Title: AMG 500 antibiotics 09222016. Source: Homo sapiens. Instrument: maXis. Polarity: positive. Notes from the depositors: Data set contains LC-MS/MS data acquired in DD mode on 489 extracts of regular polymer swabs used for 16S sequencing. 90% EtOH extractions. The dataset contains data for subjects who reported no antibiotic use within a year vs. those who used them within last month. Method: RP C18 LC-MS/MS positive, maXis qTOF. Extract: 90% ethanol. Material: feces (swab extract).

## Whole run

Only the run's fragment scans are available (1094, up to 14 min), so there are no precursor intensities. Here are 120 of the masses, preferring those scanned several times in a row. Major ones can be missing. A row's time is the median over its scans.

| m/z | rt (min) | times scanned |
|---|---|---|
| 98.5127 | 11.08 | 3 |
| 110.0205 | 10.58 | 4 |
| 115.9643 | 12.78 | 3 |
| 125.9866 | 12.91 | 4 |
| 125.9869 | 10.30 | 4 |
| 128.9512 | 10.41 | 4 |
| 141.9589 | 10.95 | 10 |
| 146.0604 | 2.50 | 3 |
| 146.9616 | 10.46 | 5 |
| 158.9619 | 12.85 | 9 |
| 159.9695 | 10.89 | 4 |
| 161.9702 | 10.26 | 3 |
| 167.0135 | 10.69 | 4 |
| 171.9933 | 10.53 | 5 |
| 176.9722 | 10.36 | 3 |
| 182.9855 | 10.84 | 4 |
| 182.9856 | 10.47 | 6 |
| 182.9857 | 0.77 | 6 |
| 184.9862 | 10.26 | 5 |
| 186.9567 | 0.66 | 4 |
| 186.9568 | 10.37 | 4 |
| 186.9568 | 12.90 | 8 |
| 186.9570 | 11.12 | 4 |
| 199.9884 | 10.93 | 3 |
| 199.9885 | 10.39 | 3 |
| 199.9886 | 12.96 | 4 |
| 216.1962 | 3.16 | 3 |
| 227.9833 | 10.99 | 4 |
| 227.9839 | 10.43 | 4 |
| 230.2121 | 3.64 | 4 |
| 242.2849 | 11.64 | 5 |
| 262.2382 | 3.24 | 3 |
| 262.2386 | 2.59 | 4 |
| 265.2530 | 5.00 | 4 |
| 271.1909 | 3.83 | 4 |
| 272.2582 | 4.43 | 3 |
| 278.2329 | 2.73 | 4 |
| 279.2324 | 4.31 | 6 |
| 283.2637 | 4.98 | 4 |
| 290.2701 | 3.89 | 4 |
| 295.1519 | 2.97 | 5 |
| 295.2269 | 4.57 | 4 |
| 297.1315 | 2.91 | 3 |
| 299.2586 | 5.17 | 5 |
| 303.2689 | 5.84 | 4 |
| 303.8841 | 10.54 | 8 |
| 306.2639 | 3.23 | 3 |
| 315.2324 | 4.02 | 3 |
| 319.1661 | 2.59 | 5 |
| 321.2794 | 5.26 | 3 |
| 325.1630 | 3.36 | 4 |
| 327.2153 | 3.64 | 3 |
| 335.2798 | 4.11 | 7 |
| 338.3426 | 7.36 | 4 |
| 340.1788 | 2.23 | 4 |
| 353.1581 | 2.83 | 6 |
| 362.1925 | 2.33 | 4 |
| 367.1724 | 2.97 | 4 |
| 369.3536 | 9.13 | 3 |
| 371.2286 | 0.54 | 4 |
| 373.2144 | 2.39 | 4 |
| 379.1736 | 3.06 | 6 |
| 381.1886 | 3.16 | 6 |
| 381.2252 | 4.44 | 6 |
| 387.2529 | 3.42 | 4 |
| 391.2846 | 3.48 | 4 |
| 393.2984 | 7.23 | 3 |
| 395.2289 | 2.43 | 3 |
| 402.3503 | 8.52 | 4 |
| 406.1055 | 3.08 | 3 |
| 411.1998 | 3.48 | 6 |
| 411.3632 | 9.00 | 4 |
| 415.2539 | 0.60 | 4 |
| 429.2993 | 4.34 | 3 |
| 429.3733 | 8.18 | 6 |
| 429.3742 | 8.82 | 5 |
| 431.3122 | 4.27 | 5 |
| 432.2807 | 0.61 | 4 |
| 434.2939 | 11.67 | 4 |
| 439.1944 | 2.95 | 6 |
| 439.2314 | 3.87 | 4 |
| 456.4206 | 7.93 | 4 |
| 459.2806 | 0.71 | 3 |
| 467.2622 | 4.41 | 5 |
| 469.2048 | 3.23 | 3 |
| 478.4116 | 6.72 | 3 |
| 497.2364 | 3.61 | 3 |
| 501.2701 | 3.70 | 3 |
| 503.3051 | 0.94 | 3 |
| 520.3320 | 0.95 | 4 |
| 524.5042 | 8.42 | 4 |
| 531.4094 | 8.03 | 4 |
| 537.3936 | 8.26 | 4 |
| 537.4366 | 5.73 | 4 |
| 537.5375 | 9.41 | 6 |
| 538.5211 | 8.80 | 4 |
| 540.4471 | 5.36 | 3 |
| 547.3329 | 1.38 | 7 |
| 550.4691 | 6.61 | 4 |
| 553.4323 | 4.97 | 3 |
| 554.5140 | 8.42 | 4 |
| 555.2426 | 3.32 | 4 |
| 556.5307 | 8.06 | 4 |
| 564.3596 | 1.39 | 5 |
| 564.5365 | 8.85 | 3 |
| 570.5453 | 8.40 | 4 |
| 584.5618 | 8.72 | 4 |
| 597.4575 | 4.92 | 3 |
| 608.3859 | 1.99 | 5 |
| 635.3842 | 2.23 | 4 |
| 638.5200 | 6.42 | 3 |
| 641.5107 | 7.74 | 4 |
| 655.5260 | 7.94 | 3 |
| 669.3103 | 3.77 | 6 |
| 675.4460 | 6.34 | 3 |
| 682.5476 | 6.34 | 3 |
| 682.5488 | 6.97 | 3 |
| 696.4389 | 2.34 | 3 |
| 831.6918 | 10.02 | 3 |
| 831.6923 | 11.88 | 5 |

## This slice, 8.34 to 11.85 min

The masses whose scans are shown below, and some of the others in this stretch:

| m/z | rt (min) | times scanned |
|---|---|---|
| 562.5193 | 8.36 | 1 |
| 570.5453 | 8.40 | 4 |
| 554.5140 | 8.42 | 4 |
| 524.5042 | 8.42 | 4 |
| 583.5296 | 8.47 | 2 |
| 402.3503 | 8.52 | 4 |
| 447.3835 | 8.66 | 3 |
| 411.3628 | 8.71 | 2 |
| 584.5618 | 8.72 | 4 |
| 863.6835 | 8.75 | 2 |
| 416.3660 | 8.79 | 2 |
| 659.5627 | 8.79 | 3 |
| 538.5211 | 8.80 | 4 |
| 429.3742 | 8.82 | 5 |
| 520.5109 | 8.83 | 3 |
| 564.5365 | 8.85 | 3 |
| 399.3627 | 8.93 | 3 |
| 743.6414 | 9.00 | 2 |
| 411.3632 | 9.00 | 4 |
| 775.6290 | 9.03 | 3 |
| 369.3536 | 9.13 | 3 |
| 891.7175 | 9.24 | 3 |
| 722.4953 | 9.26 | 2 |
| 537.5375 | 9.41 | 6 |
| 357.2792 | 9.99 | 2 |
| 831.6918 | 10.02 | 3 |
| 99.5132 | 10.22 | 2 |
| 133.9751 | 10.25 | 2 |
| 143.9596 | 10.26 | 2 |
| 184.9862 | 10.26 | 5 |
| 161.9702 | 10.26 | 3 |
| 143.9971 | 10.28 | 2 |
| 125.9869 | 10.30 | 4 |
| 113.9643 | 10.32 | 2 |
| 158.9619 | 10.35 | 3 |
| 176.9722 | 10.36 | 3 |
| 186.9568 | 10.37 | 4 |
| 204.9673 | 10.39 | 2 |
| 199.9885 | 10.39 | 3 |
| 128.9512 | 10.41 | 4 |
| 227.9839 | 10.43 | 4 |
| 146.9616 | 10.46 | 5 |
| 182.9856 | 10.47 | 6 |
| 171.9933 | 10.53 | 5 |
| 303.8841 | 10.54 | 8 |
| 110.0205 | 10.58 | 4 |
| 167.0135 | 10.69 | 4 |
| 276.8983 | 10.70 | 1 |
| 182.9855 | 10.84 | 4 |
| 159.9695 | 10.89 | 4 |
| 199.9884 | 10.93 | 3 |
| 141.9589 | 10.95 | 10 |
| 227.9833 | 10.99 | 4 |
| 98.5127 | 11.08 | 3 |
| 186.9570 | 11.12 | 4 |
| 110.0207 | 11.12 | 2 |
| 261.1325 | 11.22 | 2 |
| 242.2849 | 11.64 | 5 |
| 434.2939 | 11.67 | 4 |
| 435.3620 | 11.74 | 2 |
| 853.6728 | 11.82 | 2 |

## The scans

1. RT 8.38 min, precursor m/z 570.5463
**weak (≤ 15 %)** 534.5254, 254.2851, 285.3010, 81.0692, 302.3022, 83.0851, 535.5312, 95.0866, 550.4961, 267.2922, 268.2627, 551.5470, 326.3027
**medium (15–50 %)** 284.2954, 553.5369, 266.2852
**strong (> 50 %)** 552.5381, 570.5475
A weak lead: Cer 35:0;O3, C35H71NO4, [M+H]+. (p = 0.52).
Fragment ions:
  570.5475 = precursor
  552.5381 = C35H70NO3+
  534.5254 = C35H68NO2+
  284.2954 = C18H38NO+
  266.2852 = C18H36N+
  254.2851 = C17H36N+
  95.0866 = C7H11+
  83.0851 = C6H11+
  81.0692 = C6H9+

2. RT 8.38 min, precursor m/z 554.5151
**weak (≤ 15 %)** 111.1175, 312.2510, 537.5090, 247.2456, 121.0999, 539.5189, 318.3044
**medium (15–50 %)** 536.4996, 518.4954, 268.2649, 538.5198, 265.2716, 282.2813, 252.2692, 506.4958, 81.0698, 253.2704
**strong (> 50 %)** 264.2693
Likely formula C34H67NO4 ([M+H]+, ion C34H68NO4+). (p = 0.83). Class: Sphingolipids.
Fragment ions:
  518.4954 = C34H64NO2+
  506.4958 = C33H64NO2+
  282.2813 = C18H36NO+
  268.2649 = C17H34NO+
  264.2693 = C18H34N+
  252.2692 = C17H34N+
  111.1175 = C8H15+
  81.0698 = C6H9+

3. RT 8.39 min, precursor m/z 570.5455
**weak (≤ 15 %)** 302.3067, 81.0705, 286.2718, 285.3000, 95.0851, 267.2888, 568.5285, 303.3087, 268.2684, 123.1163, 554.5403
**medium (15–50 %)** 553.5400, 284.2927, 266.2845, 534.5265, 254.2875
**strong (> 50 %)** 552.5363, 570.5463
A weak lead: Cer 35:0;O3, C35H71NO4, [M+H]+. A better scan would help confirm this. (p = 0.69).
Fragment ions:
  570.5463 = precursor
  552.5363 = C35H70NO3+
  534.5265 = C35H68NO2+
  302.3067 = C18H40NO2+
  266.2845 = C18H36N+
  123.1163 = C9H15+
  95.0851 = C7H11+
  81.0705 = C6H9+

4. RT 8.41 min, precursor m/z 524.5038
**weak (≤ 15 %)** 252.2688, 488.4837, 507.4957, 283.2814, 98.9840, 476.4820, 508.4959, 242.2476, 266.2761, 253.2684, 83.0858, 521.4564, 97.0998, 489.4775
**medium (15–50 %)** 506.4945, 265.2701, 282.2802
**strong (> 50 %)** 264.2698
Fragments are those of a ceramide. Mass fits Cer 18:1;O2/15:0, C33H65NO3, as [M+H]+.
Fragment ions:
  506.4945 = C33H64NO2+
  488.4837 = C33H62NO+
  476.4820 = C32H62NO+
  282.2802 = C18H36NO+
  264.2698 = C18H34N+
  252.2688 = C17H34N+

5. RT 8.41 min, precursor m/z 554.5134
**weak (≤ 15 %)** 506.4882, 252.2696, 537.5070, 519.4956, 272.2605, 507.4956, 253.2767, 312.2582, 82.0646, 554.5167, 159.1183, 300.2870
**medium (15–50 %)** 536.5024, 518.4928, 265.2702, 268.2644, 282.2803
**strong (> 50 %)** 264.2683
Likely formula C34H67NO4 ([M+H]+, ion C34H68NO4+). (p = 0.96).
Fragment ions:
  554.5167 = precursor
  536.5024 = C34H66NO3+
  518.4928 = C34H64NO2+
  282.2803 = C18H36NO+
  272.2605 = C16H34NO2+
  268.2644 = C17H34NO+
  264.2683 = C18H34N+
  252.2696 = C17H34N+
  82.0646 = C5H8N+

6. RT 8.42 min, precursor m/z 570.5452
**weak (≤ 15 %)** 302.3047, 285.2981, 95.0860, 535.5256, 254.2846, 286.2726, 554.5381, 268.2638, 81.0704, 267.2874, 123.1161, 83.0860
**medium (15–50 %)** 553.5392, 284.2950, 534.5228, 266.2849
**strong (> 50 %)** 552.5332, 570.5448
A weak lead: Cer 35:0;O3, C35H71NO4, [M+H]+. (p = 0.52).
Fragment ions:
  570.5448 = precursor
  552.5332 = C35H70NO3+
  534.5228 = C35H68NO2+
  302.3047 = C18H40NO2+
  284.2950 = C18H38NO+
  268.2638 = C17H34NO+
  266.2849 = C18H36N+
  254.2846 = C17H36N+
  95.0860 = C7H11+
  81.0704 = C6H9+

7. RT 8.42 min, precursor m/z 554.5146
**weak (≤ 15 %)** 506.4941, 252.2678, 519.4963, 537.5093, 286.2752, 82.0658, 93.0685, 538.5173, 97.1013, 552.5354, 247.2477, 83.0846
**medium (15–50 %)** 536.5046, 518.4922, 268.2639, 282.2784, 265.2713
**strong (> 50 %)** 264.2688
Likely formula C34H67NO4 ([M+H]+, ion C34H68NO4+). (p = 0.94). Class: Organooxygen compounds.
Fragment ions:
  536.5046 = C34H66NO3+
  518.4922 = C34H64NO2+
  506.4941 = C33H64NO2+
  286.2752 = C17H36NO2+
  282.2784 = C18H36NO+
  268.2639 = C17H34NO+
  264.2688 = C18H34N+
  252.2678 = C17H34N+
  97.1013 = C7H13+
  82.0658 = C5H8N+

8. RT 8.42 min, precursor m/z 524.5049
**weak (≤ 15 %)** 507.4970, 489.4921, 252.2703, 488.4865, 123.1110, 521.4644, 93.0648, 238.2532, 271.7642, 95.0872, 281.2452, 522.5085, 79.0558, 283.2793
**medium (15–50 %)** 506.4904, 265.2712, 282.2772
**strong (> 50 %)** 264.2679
Likely formula C33H65NO3 ([M+H]+, ion C33H66NO3+). A better scan would help confirm this. (p = 0.82).
Fragment ions:
  488.4865 = C33H62NO+
  264.2679 = C18H34N+
  252.2703 = C17H34N+
  238.2532 = C16H32N+

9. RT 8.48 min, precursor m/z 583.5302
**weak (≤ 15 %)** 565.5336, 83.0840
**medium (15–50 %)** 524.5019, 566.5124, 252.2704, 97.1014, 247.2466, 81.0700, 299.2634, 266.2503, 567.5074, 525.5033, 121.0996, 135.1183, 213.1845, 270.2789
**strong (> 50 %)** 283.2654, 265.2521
Likely formula C36H70O5 ([M+H]+, ion C36H71O5+). Some main peaks are unassigned, so the spectrum may be mixed.

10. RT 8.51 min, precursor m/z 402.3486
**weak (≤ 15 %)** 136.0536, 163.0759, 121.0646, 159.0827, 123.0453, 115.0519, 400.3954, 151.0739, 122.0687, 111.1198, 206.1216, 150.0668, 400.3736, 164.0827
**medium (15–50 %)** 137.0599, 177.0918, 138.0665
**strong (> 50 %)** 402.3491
By mass alone: 123.0453 C7H7O2+. Formula: undetermined. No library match.

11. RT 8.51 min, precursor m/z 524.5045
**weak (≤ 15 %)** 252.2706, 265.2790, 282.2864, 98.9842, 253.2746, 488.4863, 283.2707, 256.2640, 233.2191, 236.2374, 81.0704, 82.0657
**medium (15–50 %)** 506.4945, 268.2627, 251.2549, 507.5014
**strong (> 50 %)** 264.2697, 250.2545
The ion is C33H66NO3+. (p = 1.00). Class: Sphingolipids.
Fragment ions:
  506.4945 = C33H64NO2+
  488.4863 = C33H62NO+
  268.2627 = C17H34NO+
  264.2697 = C18H34N+
  256.2640 = C16H34NO+
  252.2706 = C17H34N+
  250.2545 = C17H32N+
  236.2374 = C16H30N+
  82.0657 = C5H8N+
  81.0704 = C6H9+

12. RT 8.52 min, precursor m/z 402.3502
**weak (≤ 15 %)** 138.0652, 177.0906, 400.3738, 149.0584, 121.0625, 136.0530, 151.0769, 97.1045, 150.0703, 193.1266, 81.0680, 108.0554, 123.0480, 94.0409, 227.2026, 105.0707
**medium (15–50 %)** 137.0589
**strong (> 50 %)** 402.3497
By mass alone: 108.0554 C5H6N3+, 105.0707 C8H9+. Formula: undetermined. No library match.

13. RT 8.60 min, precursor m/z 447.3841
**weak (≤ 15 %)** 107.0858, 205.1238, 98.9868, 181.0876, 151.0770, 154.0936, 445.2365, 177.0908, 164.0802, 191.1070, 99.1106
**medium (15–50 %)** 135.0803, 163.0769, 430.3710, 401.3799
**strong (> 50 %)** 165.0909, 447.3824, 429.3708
Likely formula C29H50O3 ([M+H]+, ion C29H51O3+). (p = 0.83). Class: Prenol lipids.
Fragment ions:
  447.3824 = precursor
  401.3799 = C28H49O+
  205.1238 = C13H17O2+
  191.1070 = C12H15O2+
  181.0876 = C10H13O3+
  177.0908 = C11H13O2+
  165.0909 = C10H13O2+
  163.0769 = C10H11O2+
  135.0803 = C9H11O+
  107.0858 = C8H11+
Chance of each structure for C29H50O3 [M+H]+:
  Tocopherylquinone, CC1=C(C)C(=O)C(CCC(C)(O)CCCC(C)CCCC(C)CCCC(C)C)=C(C)C1=O: 50%
  CC1=C(C)C(=O)C2(CCC(C)CCCC(C)CCCC(C)CCCC(C)C)OC2(C)C1=O: 6%
  CC1=C(C)C2=C(CCC(C)(CCCC(C)CCCC(C)CCCC(C)C)O2)C(C)(O)C1=O: 6%
  Cc1c(O)c(C)c2c(c1CO)OC(C)(CCCC(C)CCCC(C)CCCC(C)C)CC2: 5%
  CC1=C(C)C(C)(O)C(=O)C2=C1OC(C)(CCCC(C)CCCC(C)CCCC(C)C)CC2: 4%
  none of these: 29%

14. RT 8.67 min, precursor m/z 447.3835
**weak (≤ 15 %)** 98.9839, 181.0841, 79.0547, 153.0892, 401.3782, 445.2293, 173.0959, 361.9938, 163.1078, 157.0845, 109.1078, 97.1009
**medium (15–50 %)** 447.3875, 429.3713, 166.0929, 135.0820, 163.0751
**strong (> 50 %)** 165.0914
The ion is C29H51O3+. (p = 0.97). Class: Prenol lipids.
Fragment ions:
  447.3875 = precursor
  429.3713 = C29H49O2+
  401.3782 = C28H49O+
  173.0959 = C12H13O+
  165.0914 = C10H13O2+
  163.0751 = C10H11O2+
  97.1009 = C7H13+
  79.0547 = C6H7+
Chance of each structure for C29H50O3 [M+H]+:
  Cc1c(O)c(C)c2c(c1CO)OC(C)(CCCC(C)CCCC(C)CCCC(C)C)CC2: 15%
  Cc1c(C)c2c(c(C)c1O)CCC(C)(CCCC(C)CC(O)CC(C)CCCC(C)C)O2: 7%
  Tocopherylquinone, CC1=C(C)C(=O)C(CCC(C)(O)CCCC(C)CCCC(C)CCCC(C)C)=C(C)C1=O: 7%
  13-hydroxy-alpha-tocopherol, Cc1c(C)c2c(c(C)c1O)CCC(C)(CCCC(C)CCCC(C)CCCC(C)CO)O2: 6%
  none of these: 65%

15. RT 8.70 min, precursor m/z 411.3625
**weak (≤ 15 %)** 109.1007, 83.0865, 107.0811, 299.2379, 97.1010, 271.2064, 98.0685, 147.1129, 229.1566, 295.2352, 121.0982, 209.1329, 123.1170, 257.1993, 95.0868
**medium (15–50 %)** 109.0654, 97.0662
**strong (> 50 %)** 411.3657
Ion formula probably C29H47O+. (p = 0.83). Class: Steroids and steroid derivatives.
Fragment ions:
  411.3657 = precursor
  299.2379 = C21H31O+
  271.2064 = C19H27O+
  209.1329 = C16H17+
  123.1170 = C9H15+
  109.1007 = C8H13+
  109.0654 = C7H9O+
  97.1010 = C7H13+
  95.0868 = C7H11+
  83.0865 = C6H11+
Chance of each structure:
  Stigmasta-4,22-dien-3-one, CCC(C=CC(C)C1CCC2C3CCC4=CC(=O)CCC4(C)C3CCC12C)C(C)C as [M+H]+: 10%
  C=C(CCC(C)C1CCC2C3CCC4=CC(=O)CCC4(C)C3CCC12C)C(C)(C)C as [M+H]+: 7%
  CC(C)=C(C)CCC(C)C1CCC2C3C(C)CC4=CC(=O)CCC4(C)C3CCC12C as [M+H]+: 6%
  C=C(CCC(C)C1CCC2C3CCC4=CC(=O)CCC4(C)C3CCC12C)C(C)CC as [M+H]+: 4%
  Halosterol A, CCC(CC(O)C(C)C1CCC2C3CCC4=CC(=O)CCC4(C)C3CCC12C)C(C)C as [M+H-H2O]+: 4%
  none of these: 69%

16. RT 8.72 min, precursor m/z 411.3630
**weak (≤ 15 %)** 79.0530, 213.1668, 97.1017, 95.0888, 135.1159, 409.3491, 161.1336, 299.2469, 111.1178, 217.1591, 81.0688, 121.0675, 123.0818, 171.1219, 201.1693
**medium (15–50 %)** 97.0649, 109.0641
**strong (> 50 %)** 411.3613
Ion formula probably C29H47O+.

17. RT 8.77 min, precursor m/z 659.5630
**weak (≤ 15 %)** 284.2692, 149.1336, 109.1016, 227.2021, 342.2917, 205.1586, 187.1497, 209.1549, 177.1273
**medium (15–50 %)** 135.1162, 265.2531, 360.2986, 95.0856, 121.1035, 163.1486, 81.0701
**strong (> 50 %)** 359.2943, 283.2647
Likely formula C42H74O5 ([M+H]+, ion C42H75O5+). (p = 0.85).
Fragment ions:
  359.2943 = C24H39O2+
  283.2647 = C18H35O2+
  265.2531 = C18H33O+
  227.2021 = C14H27O2+
  209.1549 = C13H21O2+
  205.1586 = C14H21O+
  187.1497 = C14H19+
  177.1273 = C12H17O+
  163.1486 = C12H19+
  149.1336 = C11H17+
  135.1162 = C10H15+
  109.1016 = C8H13+
  95.0856 = C7H11+
  81.0701 = C6H9+

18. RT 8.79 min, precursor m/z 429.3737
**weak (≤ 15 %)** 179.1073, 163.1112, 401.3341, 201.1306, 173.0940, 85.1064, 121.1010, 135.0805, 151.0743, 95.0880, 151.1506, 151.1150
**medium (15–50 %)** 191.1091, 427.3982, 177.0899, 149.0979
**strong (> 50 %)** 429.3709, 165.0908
The ion is C29H49O2+.

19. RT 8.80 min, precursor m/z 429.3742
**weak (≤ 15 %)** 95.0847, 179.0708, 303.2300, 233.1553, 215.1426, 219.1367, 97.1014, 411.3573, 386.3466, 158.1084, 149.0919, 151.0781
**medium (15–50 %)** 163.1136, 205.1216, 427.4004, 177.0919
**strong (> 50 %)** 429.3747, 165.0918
Ion formula probably C29H49O2+. (p = 0.83).
Fragment ions:
  429.3747 = precursor
  233.1553 = C15H21O2+
  215.1426 = C15H19O+
  205.1216 = C13H17O2+
  177.0919 = C11H13O2+
  165.0918 = C10H13O2+
  97.1014 = C7H13+
  95.0847 = C7H11+

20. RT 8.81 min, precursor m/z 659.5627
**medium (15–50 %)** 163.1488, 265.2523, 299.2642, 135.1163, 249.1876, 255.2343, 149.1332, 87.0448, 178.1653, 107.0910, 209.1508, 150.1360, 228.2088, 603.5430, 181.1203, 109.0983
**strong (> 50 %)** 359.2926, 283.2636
Ion formula probably C42H75O5+.

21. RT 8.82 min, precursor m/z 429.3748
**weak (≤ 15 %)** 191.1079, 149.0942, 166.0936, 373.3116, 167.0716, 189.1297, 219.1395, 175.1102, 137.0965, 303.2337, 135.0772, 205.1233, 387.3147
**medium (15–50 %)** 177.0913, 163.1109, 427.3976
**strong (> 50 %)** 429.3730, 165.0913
Ion formula probably C29H49O2+. (p = 0.57).
Fragment ions:
  429.3730 = precursor
  373.3116 = C25H41O2+
  303.2337 = C20H31O2+
  219.1395 = C14H19O2+
  205.1233 = C13H17O2+
  191.1079 = C12H15O2+
  177.0913 = C11H13O2+
  165.0913 = C10H13O2+
  137.0965 = C9H13O+

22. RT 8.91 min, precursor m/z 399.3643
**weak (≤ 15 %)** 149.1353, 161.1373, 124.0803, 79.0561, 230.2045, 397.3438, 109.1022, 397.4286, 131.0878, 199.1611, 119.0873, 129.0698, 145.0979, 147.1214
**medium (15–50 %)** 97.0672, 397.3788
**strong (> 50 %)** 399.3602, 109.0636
By mass alone: 129.0698 C10H9+, 109.1022 C8H13+. Formula: undetermined. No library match.

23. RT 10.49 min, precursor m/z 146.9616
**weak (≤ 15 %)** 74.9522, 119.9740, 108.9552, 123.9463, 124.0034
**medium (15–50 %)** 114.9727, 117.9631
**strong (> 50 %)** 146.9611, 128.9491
Likely inorganic or metal-containing ion. (p = 0.80)

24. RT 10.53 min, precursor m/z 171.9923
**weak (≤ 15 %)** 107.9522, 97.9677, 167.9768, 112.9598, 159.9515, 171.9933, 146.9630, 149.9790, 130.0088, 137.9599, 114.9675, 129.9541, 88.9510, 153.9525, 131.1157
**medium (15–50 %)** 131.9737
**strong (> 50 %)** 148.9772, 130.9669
Likely inorganic or metal-containing ion. (p = 0.80)

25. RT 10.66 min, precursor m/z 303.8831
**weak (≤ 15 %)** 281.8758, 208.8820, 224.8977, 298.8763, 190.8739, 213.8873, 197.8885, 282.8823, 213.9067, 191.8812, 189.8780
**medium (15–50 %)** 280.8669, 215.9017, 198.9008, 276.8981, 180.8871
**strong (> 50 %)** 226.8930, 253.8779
Likely inorganic or metal-containing ion. (p = 0.80)

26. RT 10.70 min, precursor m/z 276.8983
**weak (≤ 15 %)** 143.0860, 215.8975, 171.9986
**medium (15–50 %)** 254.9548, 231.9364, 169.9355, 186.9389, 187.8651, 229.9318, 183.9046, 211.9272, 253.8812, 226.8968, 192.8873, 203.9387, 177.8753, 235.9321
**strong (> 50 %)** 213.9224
Likely inorganic or metal-containing ion. A better scan would help confirm this. (p = 0.72)

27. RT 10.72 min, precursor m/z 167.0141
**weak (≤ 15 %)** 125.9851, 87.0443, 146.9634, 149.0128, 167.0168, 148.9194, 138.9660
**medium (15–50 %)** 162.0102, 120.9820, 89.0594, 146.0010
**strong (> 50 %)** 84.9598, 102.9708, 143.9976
Probably not a sample metabolite as such: manganese adduct ion, MnC6H10NO+. (p = 0.63)

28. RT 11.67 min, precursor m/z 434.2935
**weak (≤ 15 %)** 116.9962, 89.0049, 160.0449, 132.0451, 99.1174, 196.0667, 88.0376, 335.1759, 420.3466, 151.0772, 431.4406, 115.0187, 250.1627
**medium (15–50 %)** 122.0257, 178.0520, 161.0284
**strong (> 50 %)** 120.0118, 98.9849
Ion formula probably C22H44NO5S+. A better scan would help confirm this.

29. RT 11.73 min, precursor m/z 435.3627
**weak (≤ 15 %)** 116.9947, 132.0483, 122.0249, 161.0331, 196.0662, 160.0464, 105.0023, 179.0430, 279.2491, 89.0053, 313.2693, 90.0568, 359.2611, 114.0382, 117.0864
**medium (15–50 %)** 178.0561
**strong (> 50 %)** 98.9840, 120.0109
Ion formula probably C24H52O4P+. A better scan would help confirm this.

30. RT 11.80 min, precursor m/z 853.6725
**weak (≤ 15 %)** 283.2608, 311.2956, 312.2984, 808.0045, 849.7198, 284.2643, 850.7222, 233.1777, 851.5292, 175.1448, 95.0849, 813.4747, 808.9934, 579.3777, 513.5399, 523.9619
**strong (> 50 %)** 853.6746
The ion is C48H94NaO10+. This ion alone may not settle the call.

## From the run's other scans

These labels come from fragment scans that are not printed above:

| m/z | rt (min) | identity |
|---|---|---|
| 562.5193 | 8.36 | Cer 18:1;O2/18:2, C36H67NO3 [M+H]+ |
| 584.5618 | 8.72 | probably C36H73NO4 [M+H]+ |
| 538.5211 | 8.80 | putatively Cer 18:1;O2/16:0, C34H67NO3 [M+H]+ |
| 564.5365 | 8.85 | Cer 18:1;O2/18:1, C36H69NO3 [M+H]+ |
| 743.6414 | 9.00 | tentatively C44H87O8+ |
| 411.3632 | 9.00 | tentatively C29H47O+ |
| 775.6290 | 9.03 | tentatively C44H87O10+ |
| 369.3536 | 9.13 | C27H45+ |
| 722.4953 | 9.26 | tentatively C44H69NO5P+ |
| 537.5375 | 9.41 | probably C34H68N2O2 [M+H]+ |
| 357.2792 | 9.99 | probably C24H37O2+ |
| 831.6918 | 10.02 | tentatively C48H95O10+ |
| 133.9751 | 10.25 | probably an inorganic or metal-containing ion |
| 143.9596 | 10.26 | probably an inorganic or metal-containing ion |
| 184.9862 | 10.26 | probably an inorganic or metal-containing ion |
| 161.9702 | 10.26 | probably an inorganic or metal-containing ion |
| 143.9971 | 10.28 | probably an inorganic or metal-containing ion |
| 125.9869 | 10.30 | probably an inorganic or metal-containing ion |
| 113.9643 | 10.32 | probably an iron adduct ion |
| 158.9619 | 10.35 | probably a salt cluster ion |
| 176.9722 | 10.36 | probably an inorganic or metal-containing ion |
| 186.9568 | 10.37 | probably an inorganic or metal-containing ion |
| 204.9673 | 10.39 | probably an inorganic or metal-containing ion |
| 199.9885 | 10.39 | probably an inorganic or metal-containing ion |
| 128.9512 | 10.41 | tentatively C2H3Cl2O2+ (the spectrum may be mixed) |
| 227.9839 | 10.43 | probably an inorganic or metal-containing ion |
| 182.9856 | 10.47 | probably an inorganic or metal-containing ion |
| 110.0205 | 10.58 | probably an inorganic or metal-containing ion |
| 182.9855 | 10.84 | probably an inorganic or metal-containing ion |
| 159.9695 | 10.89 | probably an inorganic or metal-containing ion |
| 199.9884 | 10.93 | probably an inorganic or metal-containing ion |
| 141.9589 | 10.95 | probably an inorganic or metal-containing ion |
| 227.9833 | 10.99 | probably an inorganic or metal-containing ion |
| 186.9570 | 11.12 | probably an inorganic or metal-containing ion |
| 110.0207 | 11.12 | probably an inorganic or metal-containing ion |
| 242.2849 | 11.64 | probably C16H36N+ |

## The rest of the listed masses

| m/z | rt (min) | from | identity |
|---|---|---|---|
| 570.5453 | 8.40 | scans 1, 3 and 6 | tentatively Cer 35:0;O3, C35H71NO4 [M+H]+ |
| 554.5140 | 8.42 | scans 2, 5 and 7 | probably C34H67NO4 [M+H]+ |
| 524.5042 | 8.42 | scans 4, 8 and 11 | Cer 18:1;O2/15:0, C33H65NO3 [M+H]+ |
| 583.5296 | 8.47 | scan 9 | probably C36H70O5 [M+H]+ (the spectrum may be mixed) |
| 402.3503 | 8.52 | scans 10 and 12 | unknown |
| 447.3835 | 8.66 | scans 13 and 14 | probably C29H50O3 [M+H]+ |
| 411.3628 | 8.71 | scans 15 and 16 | tentatively C29H47O+ |
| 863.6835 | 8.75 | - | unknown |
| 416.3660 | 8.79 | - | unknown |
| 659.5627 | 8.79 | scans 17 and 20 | probably C42H74O5 [M+H]+ |
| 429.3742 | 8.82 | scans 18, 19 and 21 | probably C29H49O2+ |
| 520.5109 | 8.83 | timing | probably [M+H-H2O]+ of the molecule that gives 538.5211 (putatively Cer 18:1;O2/16:0) |
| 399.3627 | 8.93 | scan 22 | unknown |
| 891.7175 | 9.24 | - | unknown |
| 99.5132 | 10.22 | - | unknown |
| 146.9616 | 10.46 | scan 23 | probably an inorganic or metal-containing ion |
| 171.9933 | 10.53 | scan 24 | probably an inorganic or metal-containing ion |
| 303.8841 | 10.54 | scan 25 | probably an inorganic or metal-containing ion |
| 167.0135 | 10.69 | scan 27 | probably a manganese adduct ion |
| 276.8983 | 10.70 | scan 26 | probably an inorganic or metal-containing ion |
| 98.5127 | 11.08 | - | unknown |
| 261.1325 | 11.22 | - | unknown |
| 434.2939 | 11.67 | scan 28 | tentatively C22H44NO5S+ |
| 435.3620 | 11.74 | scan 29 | tentatively C24H52O4P+ |
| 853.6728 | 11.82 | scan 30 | probably C48H94NaO10+ |

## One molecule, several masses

- At 8.80 min, 2 masses probably come from one molecule, putatively Cer 18:1;O2/16:0 (C34H67NO3): 538.5211 [M+H]+ and 520.5109 [M+H-H2O]+.